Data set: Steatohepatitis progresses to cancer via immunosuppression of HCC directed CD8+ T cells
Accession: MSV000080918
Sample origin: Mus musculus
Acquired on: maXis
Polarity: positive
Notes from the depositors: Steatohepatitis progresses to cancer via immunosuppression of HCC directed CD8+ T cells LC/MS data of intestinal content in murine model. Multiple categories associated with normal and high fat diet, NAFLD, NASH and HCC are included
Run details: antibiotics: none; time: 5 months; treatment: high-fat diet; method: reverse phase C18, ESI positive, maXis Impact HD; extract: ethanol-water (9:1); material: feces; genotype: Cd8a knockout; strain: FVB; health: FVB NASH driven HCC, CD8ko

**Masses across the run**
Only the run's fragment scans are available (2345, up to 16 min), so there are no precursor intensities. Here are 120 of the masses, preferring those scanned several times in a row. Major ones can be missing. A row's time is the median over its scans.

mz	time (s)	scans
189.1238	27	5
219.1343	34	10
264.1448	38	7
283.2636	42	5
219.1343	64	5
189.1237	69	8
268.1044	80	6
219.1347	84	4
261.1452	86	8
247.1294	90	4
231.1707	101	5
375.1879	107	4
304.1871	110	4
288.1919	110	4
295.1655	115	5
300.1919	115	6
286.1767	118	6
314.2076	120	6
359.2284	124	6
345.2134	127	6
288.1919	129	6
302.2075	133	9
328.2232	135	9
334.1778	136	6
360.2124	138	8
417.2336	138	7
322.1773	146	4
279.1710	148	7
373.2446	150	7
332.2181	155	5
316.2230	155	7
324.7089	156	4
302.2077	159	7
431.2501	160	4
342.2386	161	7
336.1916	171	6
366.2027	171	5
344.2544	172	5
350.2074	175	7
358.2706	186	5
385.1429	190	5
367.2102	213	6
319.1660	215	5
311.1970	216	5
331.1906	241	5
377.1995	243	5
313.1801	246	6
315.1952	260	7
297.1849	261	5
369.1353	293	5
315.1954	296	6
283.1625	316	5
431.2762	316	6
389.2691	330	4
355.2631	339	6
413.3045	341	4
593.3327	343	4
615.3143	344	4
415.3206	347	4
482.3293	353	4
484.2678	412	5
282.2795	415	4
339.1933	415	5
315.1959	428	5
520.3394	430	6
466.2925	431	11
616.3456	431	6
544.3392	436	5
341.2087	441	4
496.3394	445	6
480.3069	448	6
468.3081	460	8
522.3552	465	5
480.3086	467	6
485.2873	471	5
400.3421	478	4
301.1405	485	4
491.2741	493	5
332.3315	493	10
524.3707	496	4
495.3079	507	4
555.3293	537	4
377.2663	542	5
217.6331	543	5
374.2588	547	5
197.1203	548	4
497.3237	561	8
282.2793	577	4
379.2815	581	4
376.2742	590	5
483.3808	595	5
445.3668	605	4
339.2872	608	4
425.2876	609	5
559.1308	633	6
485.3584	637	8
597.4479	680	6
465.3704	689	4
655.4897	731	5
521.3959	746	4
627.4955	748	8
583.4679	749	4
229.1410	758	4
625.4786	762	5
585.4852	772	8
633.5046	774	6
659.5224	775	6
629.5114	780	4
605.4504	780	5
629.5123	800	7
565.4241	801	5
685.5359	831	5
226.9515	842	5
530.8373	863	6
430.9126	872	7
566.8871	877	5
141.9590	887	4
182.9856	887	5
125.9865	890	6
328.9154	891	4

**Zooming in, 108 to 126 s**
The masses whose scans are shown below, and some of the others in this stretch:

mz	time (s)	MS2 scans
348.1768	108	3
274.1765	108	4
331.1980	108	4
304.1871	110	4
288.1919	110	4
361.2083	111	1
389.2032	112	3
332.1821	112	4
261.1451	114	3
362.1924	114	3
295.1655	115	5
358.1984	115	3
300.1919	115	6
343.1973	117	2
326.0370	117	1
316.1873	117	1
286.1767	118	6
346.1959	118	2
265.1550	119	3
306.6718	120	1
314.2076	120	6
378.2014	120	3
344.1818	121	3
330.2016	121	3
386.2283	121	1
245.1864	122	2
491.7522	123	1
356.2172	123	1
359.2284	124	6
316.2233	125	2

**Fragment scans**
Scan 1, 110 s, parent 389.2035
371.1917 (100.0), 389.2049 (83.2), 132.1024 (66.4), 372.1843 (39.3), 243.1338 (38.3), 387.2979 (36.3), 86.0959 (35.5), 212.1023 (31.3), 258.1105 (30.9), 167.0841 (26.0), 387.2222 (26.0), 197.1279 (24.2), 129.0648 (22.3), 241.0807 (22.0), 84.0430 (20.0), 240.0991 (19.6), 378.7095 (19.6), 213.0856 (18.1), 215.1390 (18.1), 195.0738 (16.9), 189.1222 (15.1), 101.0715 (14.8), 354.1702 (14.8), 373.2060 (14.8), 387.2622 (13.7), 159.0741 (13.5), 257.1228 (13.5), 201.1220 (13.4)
Likely formula C16H28N4O7 ([M+H]+, ion C16H29N4O7+). (p = 0.70).
Peak assignments: 86.0959 C5H12N+; 101.0715 C4H9N2O+; 129.0648 C5H9N2O2+; 132.1024 C6H14NO2+; 189.1222 C8H17N2O3+; 195.0738 C4H11N4O5+; 197.1279 C10H17N2O2+; 201.1220 C9H17N2O3+; 212.1023 C9H14N3O3+; 213.0856 C9H13N2O4+; 215.1390 C10H19N2O3+; 240.0991 C10H14N3O4+; 241.0807 C10H13N2O5+; 243.1338 C11H19N2O4+; 371.1917 C16H27N4O6+ (H2O lost); 389.2049 precursor

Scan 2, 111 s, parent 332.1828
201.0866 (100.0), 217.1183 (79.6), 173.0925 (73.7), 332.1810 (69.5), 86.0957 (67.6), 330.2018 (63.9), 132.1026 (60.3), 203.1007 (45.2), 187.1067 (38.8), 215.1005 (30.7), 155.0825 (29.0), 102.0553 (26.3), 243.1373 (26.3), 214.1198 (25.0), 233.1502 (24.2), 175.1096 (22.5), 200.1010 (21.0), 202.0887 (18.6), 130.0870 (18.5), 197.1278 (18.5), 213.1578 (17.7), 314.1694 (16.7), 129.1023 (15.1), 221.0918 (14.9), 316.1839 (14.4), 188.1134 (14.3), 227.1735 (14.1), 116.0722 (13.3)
Likely formula C14H25N3O6 ([M+H]+, ion C14H26N3O6+). (p = 0.96).
Ranked candidates for C14H25N3O6 [M+H]+: 7% Glu-Ala-Leu, CC(C)CC(NC(=O)C(C)NC(=O)C(N)CCC(=O)O)C(=O)O; 4% Glu-Ala-Ile, CCC(C)C(NC(=O)C(C)NC(=O)C(N)CCC(=O)O)C(=O)O; 89% other
Peak assignments: 86.0957 C5H12N+; 102.0553 C4H8NO2+; 116.0722 C5H10NO2+; 129.1023 C6H13N2O+; 130.0870 C6H12NO2+; 132.1026 C6H14NO2+; 155.0825 C7H11N2O2+; 173.0925 C7H13N2O3+; 187.1067 C8H15N2O3+; 197.1278 C10H17N2O2+; 201.0866 C8H13N2O4+; 214.1198 C9H16N3O3+; 217.1183 C9H17N2O4+; 221.0918 C11H13N2O3+; 233.1502 C10H21N2O4+ (C4H5NO2 lost); 314.1694 C14H24N3O5+ (H2O lost); 332.1810 precursor

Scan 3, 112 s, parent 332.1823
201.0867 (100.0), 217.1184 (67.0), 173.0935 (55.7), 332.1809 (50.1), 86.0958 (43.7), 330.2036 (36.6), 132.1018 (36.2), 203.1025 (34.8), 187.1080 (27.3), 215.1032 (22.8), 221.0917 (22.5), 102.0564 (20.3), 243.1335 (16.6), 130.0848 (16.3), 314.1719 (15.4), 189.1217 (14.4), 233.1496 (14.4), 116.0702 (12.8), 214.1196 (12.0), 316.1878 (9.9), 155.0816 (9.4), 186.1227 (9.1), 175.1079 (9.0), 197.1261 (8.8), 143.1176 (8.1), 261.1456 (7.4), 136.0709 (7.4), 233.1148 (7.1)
Likely formula C14H25N3O6 ([M+H]+, ion C14H26N3O6+). (p = 0.96).
Ranked candidates for C14H25N3O6 [M+H]+: 7% Glu-Ala-Leu, CC(C)CC(NC(=O)C(C)NC(=O)C(N)CCC(=O)O)C(=O)O; 4% Glu-Ala-Ile, CCC(C)C(NC(=O)C(C)NC(=O)C(N)CCC(=O)O)C(=O)O; 89% other
Peak assignments: 86.0958 C5H12N+; 102.0564 C4H8NO2+; 116.0702 C5H10NO2+; 132.1018 C6H14NO2+; 136.0709 C3H10N3O3+; 143.1176 C7H15N2O+; 155.0816 C7H11N2O2+; 173.0935 C7H13N2O3+; 175.1079 C7H15N2O3+; 186.1227 C8H16N3O2+; 187.1080 C8H15N2O3+; 201.0867 C8H13N2O4+; 203.1025 C8H15N2O4+; 214.1196 C9H16N3O3+; 215.1032 C9H15N2O4+; 217.1184 C9H17N2O4+; 221.0917 C11H13N2O3+; 233.1148 C9H17N2O5+ (C5H9NO lost); 233.1496 C10H21N2O4+ (C4H5NO2 lost); 243.1335 C11H19N2O4+ (C3H7NO2 lost); 261.1456 C11H21N2O5+ (C3H5NO lost); 314.1719 C14H24N3O5+ (H2O lost); 332.1809 precursor

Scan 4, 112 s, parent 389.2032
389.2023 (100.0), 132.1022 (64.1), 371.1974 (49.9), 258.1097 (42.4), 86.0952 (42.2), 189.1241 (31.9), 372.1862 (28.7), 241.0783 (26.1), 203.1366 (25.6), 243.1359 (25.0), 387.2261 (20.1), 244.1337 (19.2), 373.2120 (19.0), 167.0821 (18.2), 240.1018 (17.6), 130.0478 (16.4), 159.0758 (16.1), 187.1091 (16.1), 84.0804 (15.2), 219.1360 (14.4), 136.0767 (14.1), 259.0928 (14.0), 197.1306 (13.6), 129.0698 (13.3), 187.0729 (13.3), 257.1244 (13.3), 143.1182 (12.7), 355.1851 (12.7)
Likely formula C16H28N4O7 ([M+H]+, ion C16H29N4O7+). A better scan would help confirm this. (p = 0.85).
Ranked candidates for C16H28N4O7 [M+H]+: 12% Glu-Gln-Ile, CCC(C)C(NC(=O)C(CCC(N)=O)NC(=O)C(N)CCC(=O)O)C(=O)O; 5% Glu-Gln-Leu, CC(C)CC(NC(=O)C(CCC(N)=O)NC(=O)C(N)CCC(=O)O)C(=O)O; 4% CCC(C)C(NC(=O)C(C)NC(=O)CNC(=O)C(N)CCC(=O)O)C(=O)O (in silico); 3% Gln-Glu-Leu, CC(C)CC(NC(=O)C(CCC(=O)O)NC(=O)C(N)CCC(N)=O)C(=O)O; 3% CC(C)CC(NC(=O)C(C)NC(=O)CNC(=O)C(N)CCC(=O)O)C(=O)O (in silico); 73% other
Peak assignments: 84.0804 C5H10N+; 129.0698 C10H9+; 132.1022 C6H14NO2+; 136.0767 C8H10NO+; 143.1182 C7H15N2O+; 159.0758 C6H11N2O3+; 167.0821 C8H11N2O2+; 187.0729 C7H11N2O4+; 187.1091 C8H15N2O3+; 189.1241 C8H17N2O3+; 219.1360 C9H19N2O4+; 240.1018 C15H14NO2+; 241.0783 C5H13N4O7+; 243.1359 C11H19N2O4+; 244.1337 C15H18NO2+; 257.1244 C10H17N4O4+; 258.1097 C10H16N3O5+; 259.0928 C10H15N2O6+; 389.2023 precursor

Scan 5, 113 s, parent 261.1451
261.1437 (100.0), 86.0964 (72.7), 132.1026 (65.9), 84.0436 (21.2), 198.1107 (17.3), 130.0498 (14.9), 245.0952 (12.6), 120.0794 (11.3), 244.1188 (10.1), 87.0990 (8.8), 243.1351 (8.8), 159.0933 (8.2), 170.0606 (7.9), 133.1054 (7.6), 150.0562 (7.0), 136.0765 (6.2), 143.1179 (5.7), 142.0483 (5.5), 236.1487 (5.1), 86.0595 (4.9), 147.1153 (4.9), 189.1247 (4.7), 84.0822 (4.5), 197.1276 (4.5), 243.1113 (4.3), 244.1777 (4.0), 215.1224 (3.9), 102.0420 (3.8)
C11H20N2O5, [M+H]+: gamma-Glutamylleucine or an isomer (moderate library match). C(C(C)C)C(N=C(O)CCC(N)C(=O)O)C(=O)O.
Peak assignments: 84.0436 C4H6NO+; 86.0595 C4H8NO+; 86.0964 C5H12N+; 130.0498 C5H8NO3+; 132.1026 C6H14NO2+; 243.1351 C11H19N2O4+ (H2O lost); 244.1188 C11H18NO5+ (NH3 lost); 261.1437 precursor

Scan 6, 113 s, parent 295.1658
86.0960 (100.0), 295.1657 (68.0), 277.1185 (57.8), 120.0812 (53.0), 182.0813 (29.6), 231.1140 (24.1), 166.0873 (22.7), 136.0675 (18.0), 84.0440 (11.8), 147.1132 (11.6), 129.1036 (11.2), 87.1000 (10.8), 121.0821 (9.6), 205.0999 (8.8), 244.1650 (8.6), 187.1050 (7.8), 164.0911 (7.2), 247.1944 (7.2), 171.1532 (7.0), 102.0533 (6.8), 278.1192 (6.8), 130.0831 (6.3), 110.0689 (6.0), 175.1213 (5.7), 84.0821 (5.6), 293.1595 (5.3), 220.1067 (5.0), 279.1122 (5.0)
Likely H-Leu-Tyr-OH, CC(C)CC(N)C(=O)NC(Cc1ccc(O)cc1)C(=O)O or a close isomer (C15H22N2O4, [M+H]+). (p = 0.78).
Ranked candidates for C15H22N2O4 [M+H]+: 20% H-Leu-Tyr-OH, CC(C)CC(N)C(=O)NC(Cc1ccc(O)cc1)C(=O)O; 10% Ile-Tyr, CCC(C)C(N)C(=O)NC(Cc1ccc(O)cc1)C(=O)O; 70% other
Peak assignments: 84.0440 C4H6NO+; 84.0821 C5H10N+; 86.0960 C5H12N+; 120.0812 C8H10N+; 129.1036 C6H13N2O+; 147.1132 C6H15N2O2+; 164.0911 C6H14NO4+; 166.0873 C9H12NO2+; 182.0813 C9H12NO3+; 231.1140 C13H15N2O2+; 295.1657 precursor

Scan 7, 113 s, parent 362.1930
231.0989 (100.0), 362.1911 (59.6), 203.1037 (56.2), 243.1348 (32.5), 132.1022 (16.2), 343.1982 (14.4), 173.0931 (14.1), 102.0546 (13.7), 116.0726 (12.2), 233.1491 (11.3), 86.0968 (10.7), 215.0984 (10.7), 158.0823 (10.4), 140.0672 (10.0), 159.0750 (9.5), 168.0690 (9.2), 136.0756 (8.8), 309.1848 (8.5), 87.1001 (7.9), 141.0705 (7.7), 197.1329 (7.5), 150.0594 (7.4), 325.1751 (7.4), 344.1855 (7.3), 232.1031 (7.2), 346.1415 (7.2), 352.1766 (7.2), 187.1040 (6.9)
Likely formula C15H27N3O7 ([M+H]+, ion C15H28N3O7+). A better scan would help confirm this. (p = 0.91).
Ranked candidates for C15H27N3O7 [M+H]+: 7% Glu-Thr-Ile, CCC(C)C(NC(=O)C(NC(=O)C(N)CCC(=O)O)C(C)O)C(=O)O; 4% Thr-Glu-Ile, CCC(C)C(NC(=O)C(CCC(=O)O)NC(=O)C(N)C(C)O)C(=O)O; 89% other
Peak assignments: 86.0968 C5H12N+; 102.0546 C4H8NO2+; 132.1022 C6H14NO2+; 136.0756 C8H10NO+; 141.0705 C11H9+; 158.0823 C7H12NO3+; 173.0931 C7H13N2O3+; 203.1037 C8H15N2O4+; 231.0989 C9H15N2O5+; 233.1491 C10H21N2O4+; 243.1348 C11H19N2O4+; 362.1911 precursor

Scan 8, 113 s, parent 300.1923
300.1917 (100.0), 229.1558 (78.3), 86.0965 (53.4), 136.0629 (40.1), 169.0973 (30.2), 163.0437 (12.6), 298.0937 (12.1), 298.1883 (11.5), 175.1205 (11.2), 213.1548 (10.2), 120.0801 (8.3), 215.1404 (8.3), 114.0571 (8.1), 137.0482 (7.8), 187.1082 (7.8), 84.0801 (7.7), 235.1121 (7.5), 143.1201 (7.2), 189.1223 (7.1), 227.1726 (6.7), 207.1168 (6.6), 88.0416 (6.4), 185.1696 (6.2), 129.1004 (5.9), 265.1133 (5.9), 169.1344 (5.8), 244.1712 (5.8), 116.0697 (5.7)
Tentative composition C14H26N3O4+. (p = 0.61).
Ranked candidates for C14H25N3O4 [M+H]+: 19% Ala-Pro-Ile, CCC(C)C(NC(=O)C1CCCN1C(=O)C(C)N)C(=O)O; 81% other
Peak assignments: 84.0801 C5H10N+; 86.0965 C5H12N+; 116.0697 C5H10NO2+; 120.0801 C8H10N+; 169.0973 C8H13N2O2+; 169.1344 C9H17N2O+; 187.1082 C8H15N2O3+; 189.1223 C8H17N2O3+; 215.1404 C10H19N2O3+ (C4H7NO lost); 229.1558 C11H21N2O3+ (C3H5NO lost); 300.1917 precursor

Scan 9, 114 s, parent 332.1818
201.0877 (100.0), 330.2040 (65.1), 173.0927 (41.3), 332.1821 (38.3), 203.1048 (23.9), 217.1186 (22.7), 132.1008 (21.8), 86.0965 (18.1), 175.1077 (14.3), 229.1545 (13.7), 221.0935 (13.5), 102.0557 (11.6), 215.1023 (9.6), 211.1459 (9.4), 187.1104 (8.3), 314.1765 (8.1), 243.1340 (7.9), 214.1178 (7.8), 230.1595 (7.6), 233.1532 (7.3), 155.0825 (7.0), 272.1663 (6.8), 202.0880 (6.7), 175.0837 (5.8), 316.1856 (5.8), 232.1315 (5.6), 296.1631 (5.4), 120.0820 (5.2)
Likely formula C14H25N3O6 ([M+H]+, ion C14H26N3O6+). (p = 0.95).
Ranked candidates for C14H25N3O6 [M+H]+: 7% Glu-Ala-Leu, CC(C)CC(NC(=O)C(C)NC(=O)C(N)CCC(=O)O)C(=O)O; 4% Glu-Ala-Ile, CCC(C)C(NC(=O)C(C)NC(=O)C(N)CCC(=O)O)C(=O)O; 89% other
Peak assignments: 86.0965 C5H12N+; 102.0557 C4H8NO2+; 120.0820 C8H10N+; 132.1008 C6H14NO2+; 155.0825 C7H11N2O2+; 173.0927 C7H13N2O3+; 175.1077 C7H15N2O3+; 201.0877 C8H13N2O4+; 203.1048 C8H15N2O4+; 211.1459 C11H19N2O2+; 214.1178 C9H16N3O3+; 215.1023 C9H15N2O4+; 217.1186 C9H17N2O4+; 221.0935 C11H13N2O3+; 229.1545 C11H21N2O3+; 243.1340 C11H19N2O4+ (C3H7NO2 lost); 296.1631 C14H22N3O4+ (2 H2O lost); 332.1821 precursor

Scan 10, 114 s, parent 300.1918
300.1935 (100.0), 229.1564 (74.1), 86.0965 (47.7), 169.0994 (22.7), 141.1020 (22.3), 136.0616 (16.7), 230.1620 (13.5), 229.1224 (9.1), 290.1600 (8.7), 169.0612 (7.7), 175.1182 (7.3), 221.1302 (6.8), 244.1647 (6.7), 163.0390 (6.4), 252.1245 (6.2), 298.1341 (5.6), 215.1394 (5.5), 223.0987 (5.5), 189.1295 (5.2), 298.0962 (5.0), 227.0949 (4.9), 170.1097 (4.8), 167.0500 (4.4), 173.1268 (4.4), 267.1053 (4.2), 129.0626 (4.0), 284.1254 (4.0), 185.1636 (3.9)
Likely formula C14H25N3O4 ([M+H]+, ion C14H26N3O4+). (p = 0.94).
Ranked candidates for C14H25N3O4 [M+H]+: 38% Ala-Pro-Ile, CCC(C)C(NC(=O)C1CCCN1C(=O)C(C)N)C(=O)O; 13% Ala-Pro-Leu, CC(C)CC(NC(=O)C1CCCN1C(=O)C(C)N)C(=O)O; 4% CCC(C)C(NC(=O)NC(C)C(=O)N1CCCC1)C(=O)O; 45% other
Peak assignments: 86.0965 C5H12N+; 136.0616 C4H10NO4+; 141.1020 C7H13N2O+; 163.0390 C9H7O3+; 169.0612 C7H9N2O3+; 185.1636 C10H21N2O+; 215.1394 C10H19N2O3+ (C4H7NO lost); 221.1302 C12H17N2O2+; 229.1564 C11H21N2O3+ (C3H5NO lost); 244.1647 C11H22N3O3+ (C3H4O lost); 300.1935 precursor

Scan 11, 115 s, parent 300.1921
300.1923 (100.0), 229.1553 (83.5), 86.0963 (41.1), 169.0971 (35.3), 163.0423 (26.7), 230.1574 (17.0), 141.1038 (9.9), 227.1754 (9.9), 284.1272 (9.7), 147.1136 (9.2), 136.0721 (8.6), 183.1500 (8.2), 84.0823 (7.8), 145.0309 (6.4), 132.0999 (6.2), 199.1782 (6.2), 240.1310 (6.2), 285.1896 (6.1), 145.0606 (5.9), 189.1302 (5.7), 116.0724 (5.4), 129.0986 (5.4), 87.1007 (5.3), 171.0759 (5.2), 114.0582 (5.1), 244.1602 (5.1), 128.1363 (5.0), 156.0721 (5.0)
Likely formula C14H25N3O4 ([M+H]+, ion C14H26N3O4+). (p = 0.91).
Ranked candidates for C14H25N3O4 [M+H]+: 13% Ala-Pro-Ile, CCC(C)C(NC(=O)C1CCCN1C(=O)C(C)N)C(=O)O; 7% Ala-Pro-Leu, CC(C)CC(NC(=O)C1CCCN1C(=O)C(C)N)C(=O)O; 80% other
Peak assignments: 84.0823 C5H10N+; 86.0963 C5H12N+; 136.0721 C3H10N3O3+; 141.1038 C7H13N2O+; 145.0606 C5H9N2O3+; 147.1136 C6H15N2O2+; 169.0971 C8H13N2O2+; 171.0759 C7H11N2O3+; 183.1500 C10H19N2O+; 227.1754 C12H23N2O2+ (C2H3NO2 lost); 229.1553 C11H21N2O3+ (C3H5NO lost); 300.1923 precursor

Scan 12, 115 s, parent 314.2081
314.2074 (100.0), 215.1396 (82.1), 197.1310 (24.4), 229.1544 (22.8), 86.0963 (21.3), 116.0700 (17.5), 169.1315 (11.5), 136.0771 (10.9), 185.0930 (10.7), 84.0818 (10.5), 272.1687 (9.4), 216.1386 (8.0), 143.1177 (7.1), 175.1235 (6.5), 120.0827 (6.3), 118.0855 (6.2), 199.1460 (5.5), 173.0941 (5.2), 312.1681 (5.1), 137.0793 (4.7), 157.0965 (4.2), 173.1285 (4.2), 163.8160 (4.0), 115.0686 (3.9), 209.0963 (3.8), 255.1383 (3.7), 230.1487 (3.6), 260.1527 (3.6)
Likely formula C15H27N3O4 ([M+H]+, ion C15H28N3O4+). (p = 0.91).
Peak assignments: 84.0818 C5H10N+; 86.0963 C5H12N+; 116.0700 C5H10NO2+; 118.0855 C5H12NO2+; 136.0771 C8H10NO+; 143.1177 C7H15N2O+; 157.0965 C7H13N2O2+; 173.1285 C8H17N2O2+; 185.0930 C8H13N2O3+; 199.1460 C10H19N2O2+; 215.1396 C10H19N2O3+ (C5H9NO lost); 216.1386 C14H18NO+; 229.1544 C11H21N2O3+ (C4H7NO lost); 230.1487 C10H20N3O3+ (C5H8O lost); 314.2074 precursor

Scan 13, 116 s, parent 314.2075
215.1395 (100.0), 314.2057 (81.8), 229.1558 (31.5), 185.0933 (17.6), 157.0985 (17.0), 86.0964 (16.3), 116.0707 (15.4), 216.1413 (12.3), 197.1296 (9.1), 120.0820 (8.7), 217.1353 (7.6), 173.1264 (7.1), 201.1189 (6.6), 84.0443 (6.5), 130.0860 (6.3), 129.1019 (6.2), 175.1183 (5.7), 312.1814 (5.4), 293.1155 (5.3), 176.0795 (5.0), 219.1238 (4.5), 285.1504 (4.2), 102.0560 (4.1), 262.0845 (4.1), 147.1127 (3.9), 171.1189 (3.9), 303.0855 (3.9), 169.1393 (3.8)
Likely formula C15H27N3O4 ([M+H]+, ion C15H28N3O4+). (p = 0.90).
Peak assignments: 84.0443 C4H6NO+; 86.0964 C5H12N+; 102.0560 C4H8NO2+; 116.0707 C5H10NO2+; 120.0820 C8H10N+; 129.1019 C6H13N2O+; 130.0860 C6H12NO2+; 157.0985 C7H13N2O2+; 185.0933 C8H13N2O3+; 197.1296 C10H17N2O2+; 215.1395 C10H19N2O3+ (C5H9NO lost); 217.1353 C13H17N2O+; 229.1558 C11H21N2O3+ (C4H7NO lost); 314.2057 precursor

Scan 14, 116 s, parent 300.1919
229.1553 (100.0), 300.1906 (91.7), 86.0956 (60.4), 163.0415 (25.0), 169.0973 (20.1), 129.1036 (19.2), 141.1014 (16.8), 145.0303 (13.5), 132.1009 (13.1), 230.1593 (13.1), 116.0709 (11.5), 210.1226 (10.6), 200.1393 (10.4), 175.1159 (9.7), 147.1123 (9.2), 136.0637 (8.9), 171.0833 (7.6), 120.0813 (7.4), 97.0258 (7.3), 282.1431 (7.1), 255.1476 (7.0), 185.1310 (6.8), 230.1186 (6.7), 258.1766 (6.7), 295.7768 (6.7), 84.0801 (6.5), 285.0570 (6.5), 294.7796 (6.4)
Likely formula C14H25N3O4 ([M+H]+, ion C14H26N3O4+). (p = 0.92).
Peak assignments: 84.0801 C5H10N+; 86.0956 C5H12N+; 116.0709 C5H10NO2+; 120.0813 C8H10N+; 129.1036 C6H13N2O+; 132.1009 C6H14NO2+; 141.1014 C7H13N2O+; 147.1123 C6H15N2O2+; 169.0973 C8H13N2O2+; 200.1393 C9H18N3O2+; 210.1226 C10H16N3O2+ (C4H10O2 lost); 229.1553 C11H21N2O3+ (C3H5NO lost); 300.1906 precursor

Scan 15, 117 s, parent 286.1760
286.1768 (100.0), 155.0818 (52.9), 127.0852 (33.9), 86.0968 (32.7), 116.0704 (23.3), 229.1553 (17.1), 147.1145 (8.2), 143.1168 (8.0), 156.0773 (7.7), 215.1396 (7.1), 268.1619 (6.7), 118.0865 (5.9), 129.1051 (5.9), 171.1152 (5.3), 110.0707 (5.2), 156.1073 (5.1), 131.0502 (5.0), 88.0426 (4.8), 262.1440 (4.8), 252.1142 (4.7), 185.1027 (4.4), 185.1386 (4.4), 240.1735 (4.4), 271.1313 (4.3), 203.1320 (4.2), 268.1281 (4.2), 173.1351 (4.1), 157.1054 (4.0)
Likely formula C13H23N3O4 ([M+H]+, ion C13H24N3O4+). (p = 0.97).
Peak assignments: 86.0968 C5H12N+; 110.0707 C5H8N3+; 116.0704 C5H10NO2+; 118.0865 C5H12NO2+; 131.0502 C9H7O+; 143.1168 C7H15N2O+; 155.0818 C7H11N2O2+; 156.0773 C6H10N3O2+; 215.1396 C10H19N2O3+ (C3H5NO lost); 229.1553 C11H21N2O3+ (C2H3NO lost); 286.1768 precursor

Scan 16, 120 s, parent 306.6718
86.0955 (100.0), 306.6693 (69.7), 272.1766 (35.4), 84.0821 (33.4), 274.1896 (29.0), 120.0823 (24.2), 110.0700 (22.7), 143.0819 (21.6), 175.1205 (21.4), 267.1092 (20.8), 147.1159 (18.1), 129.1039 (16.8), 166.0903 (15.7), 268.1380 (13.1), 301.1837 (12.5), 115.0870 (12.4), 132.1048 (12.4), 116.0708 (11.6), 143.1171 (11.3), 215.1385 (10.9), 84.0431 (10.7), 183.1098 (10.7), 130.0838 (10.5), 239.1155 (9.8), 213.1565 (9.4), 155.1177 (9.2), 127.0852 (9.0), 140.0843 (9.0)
Fragments with one fitting formula: 86.0955 C5H12N+, 84.0821 C5H10N+. Often a marker: 86.0955 (leucine or isoleucine immonium), 84.0821 (lysine or pipecolate immonium); isomers are possible. No confident formula. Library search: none.

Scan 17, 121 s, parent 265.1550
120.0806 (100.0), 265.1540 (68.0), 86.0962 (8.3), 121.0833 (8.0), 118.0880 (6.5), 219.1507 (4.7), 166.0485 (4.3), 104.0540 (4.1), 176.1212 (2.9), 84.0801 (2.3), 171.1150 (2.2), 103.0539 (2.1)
Level 3: C14H20N2O3 | [M+H]+ | Phenylalanylvaline or isomer | C(N)(Cc1ccccc1)C(=O)NC(C(=O)O)C(C)C.
Peak assignments: 84.0801 C5H10N+; 86.0962 C5H12N+; 103.0539 C8H7+; 120.0806 C8H10N+; 219.1507 C13H19N2O+ (CH2O2 lost); 265.1540 precursor

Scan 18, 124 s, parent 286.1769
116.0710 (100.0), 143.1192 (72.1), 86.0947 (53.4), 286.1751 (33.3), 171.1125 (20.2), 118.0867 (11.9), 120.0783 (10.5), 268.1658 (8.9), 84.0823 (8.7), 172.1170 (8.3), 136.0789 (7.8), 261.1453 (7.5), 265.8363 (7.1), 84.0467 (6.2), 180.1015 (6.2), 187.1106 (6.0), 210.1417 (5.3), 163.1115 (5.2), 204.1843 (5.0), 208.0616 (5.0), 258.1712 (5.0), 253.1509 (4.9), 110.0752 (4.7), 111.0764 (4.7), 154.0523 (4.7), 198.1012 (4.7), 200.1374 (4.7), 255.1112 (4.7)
Likely formula C13H23N3O4 ([M+H]+, ion C13H24N3O4+). (p = 0.94).
Ranked candidates for C13H23N3O4 [M+H]+: 26% Gly-Leu-Pro, CC(C)CC(NC(=O)CN)C(=O)N1CCCC1C(=O)O; 11% Gly-Ile-Pro, CCC(C)C(NC(=O)CN)C(=O)N1CCCC1C(=O)O; 5% CC(C)CC(N)C(=O)NCC(=O)N1CCCC1C(=O)O; 58% other
Peak assignments: 84.0823 C5H10N+; 116.0710 C5H10NO2+; 118.0867 C5H12NO2+; 143.1192 C7H15N2O+; 163.1115 C11H15O+; 171.1125 C8H15N2O2+; 180.1015 C10H14NO2+; 268.1658 C13H22N3O3+ (H2O lost); 286.1751 precursor

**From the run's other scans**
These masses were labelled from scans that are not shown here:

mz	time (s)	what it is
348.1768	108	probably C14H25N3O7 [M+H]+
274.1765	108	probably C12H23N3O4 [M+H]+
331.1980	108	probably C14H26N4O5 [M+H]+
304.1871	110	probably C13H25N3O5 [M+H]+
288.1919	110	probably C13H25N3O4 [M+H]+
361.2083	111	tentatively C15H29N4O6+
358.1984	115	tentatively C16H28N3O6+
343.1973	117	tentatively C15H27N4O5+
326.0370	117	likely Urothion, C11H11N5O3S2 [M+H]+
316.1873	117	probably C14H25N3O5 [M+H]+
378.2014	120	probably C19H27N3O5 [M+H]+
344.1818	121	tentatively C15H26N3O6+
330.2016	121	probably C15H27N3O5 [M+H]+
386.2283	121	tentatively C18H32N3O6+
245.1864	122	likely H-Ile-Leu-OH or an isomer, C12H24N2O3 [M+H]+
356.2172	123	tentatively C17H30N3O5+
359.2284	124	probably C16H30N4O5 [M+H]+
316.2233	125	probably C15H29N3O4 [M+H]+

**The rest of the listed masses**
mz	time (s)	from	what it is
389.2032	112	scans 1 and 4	probably C16H28N4O7 [M+H]+
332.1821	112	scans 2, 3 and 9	probably C14H25N3O6 [M+H]+
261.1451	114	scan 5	tentatively gamma-Glutamylleucine or an isomer, C11H20N2O5 [M+H]+
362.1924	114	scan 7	probably C15H27N3O7 [M+H]+
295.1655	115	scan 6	likely H-Leu-Tyr-OH or an isomer, C15H22N2O4 [M+H]+
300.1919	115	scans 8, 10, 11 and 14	probably C14H25N3O4 [M+H]+
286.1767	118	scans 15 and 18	probably C13H23N3O4 [M+H]+
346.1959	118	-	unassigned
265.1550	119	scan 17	tentatively Phenylalanylvaline or an isomer, C14H20N2O3 [M+H]+
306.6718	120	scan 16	unassigned
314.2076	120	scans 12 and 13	probably C15H27N3O4 [M+H]+
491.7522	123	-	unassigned